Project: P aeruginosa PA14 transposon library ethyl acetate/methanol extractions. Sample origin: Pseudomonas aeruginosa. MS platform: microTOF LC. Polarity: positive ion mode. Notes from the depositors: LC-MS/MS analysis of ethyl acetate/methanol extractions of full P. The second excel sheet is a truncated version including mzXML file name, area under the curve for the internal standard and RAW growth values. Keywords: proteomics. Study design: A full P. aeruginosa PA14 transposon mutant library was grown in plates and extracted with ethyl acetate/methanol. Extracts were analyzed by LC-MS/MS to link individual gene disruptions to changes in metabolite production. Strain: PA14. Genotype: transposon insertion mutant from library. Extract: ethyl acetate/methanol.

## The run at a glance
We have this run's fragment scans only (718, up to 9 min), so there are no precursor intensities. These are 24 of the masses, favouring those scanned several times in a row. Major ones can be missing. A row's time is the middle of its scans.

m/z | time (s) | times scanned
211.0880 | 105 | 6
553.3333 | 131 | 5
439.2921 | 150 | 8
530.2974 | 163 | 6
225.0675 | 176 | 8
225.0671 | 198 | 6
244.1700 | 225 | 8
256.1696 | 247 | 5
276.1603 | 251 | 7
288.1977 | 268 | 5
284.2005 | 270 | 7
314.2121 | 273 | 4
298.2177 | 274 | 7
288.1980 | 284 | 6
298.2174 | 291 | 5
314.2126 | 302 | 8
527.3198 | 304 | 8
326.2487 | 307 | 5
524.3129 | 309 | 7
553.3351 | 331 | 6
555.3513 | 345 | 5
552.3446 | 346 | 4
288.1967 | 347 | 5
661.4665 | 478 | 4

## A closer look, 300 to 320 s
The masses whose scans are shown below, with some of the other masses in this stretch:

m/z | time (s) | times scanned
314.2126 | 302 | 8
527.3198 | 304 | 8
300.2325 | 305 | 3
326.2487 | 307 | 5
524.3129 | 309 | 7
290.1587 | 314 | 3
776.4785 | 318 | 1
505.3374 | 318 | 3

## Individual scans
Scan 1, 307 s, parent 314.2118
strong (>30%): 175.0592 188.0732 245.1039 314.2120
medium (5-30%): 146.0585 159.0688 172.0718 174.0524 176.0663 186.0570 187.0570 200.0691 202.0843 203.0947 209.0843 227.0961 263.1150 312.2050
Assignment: Tentative composition C20H28NO2+. Much of the strong signal is not assigned to this ion.

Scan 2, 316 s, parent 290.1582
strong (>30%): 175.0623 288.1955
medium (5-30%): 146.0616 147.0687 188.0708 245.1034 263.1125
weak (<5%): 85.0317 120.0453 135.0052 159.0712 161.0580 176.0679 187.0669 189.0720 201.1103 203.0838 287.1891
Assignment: Tentative composition C14H20N5O2+. Much of the strong signal is not assigned to this ion.

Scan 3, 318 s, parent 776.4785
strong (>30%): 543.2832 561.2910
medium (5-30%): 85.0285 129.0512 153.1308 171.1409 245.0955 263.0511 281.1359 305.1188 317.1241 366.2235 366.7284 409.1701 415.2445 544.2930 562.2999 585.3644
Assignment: Tentative composition C39H70NO14+. Confidence 0.57.
Fragment ions: 585.3644 C31H53O10+; 561.2910 C27H45O12+; 544.2930 C23H46NO13+; 543.2832 C27H43O11+; 409.1701 C17H29O11+; 317.1241 C14H21O8+; 305.1188 C20H17O3+; 281.1359 C15H21O5+; 245.0955 C18H13O+; 85.0285 C4H5O2+
Chance of each structure for C39H66O14 [M+NH4]+: 0.10 COC1(CC(C)C)OC2C(O)C3C4CCC5CC(OC6OC(CO)C(O)C(O)C6OC6OC(CO)C(O)C(O)C6O)CCC5(C)C4CCC3(C)C2C1C; 0.06 CC(CO)CCC1(O)OC2CC3C4CCC5CC(OC6OC(CO)C(O)C(O)C6OC6OC(CO)C(O)C(O)C6O)CCC5(C)C4CCC3(C)C2C1C; 0.05 CC(CCC1(O)OC2CC3C4CCC5CC(OC6OC(CO)C(O)C(O)C6O)CCC5(C)C4CCC3(C)C2C1C)C(O)C1OC(CO)C(O)C(O)C1O; 0.05 Anemarrhenasaponin I, CC(C)CCC1(O)OC2C(O)C3C4CCC5CC(OC6OC(CO)C(O)C(O)C6OC6OC(CO)C(O)C(O)C6O)CCC5(C)C4CCC3(C)C2C1C; 0.74 none of these

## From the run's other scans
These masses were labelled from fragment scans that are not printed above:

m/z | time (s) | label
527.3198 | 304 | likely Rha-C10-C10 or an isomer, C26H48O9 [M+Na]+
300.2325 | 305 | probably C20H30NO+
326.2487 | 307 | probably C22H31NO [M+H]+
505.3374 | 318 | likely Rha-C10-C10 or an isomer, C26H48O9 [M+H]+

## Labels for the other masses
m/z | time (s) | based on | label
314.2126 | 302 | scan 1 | tentatively C20H28NO2+ (the spectrum may be mixed)
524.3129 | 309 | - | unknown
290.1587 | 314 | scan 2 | tentatively C14H20N5O2+ (the spectrum may be mixed)
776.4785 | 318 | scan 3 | tentatively C39H70NO14+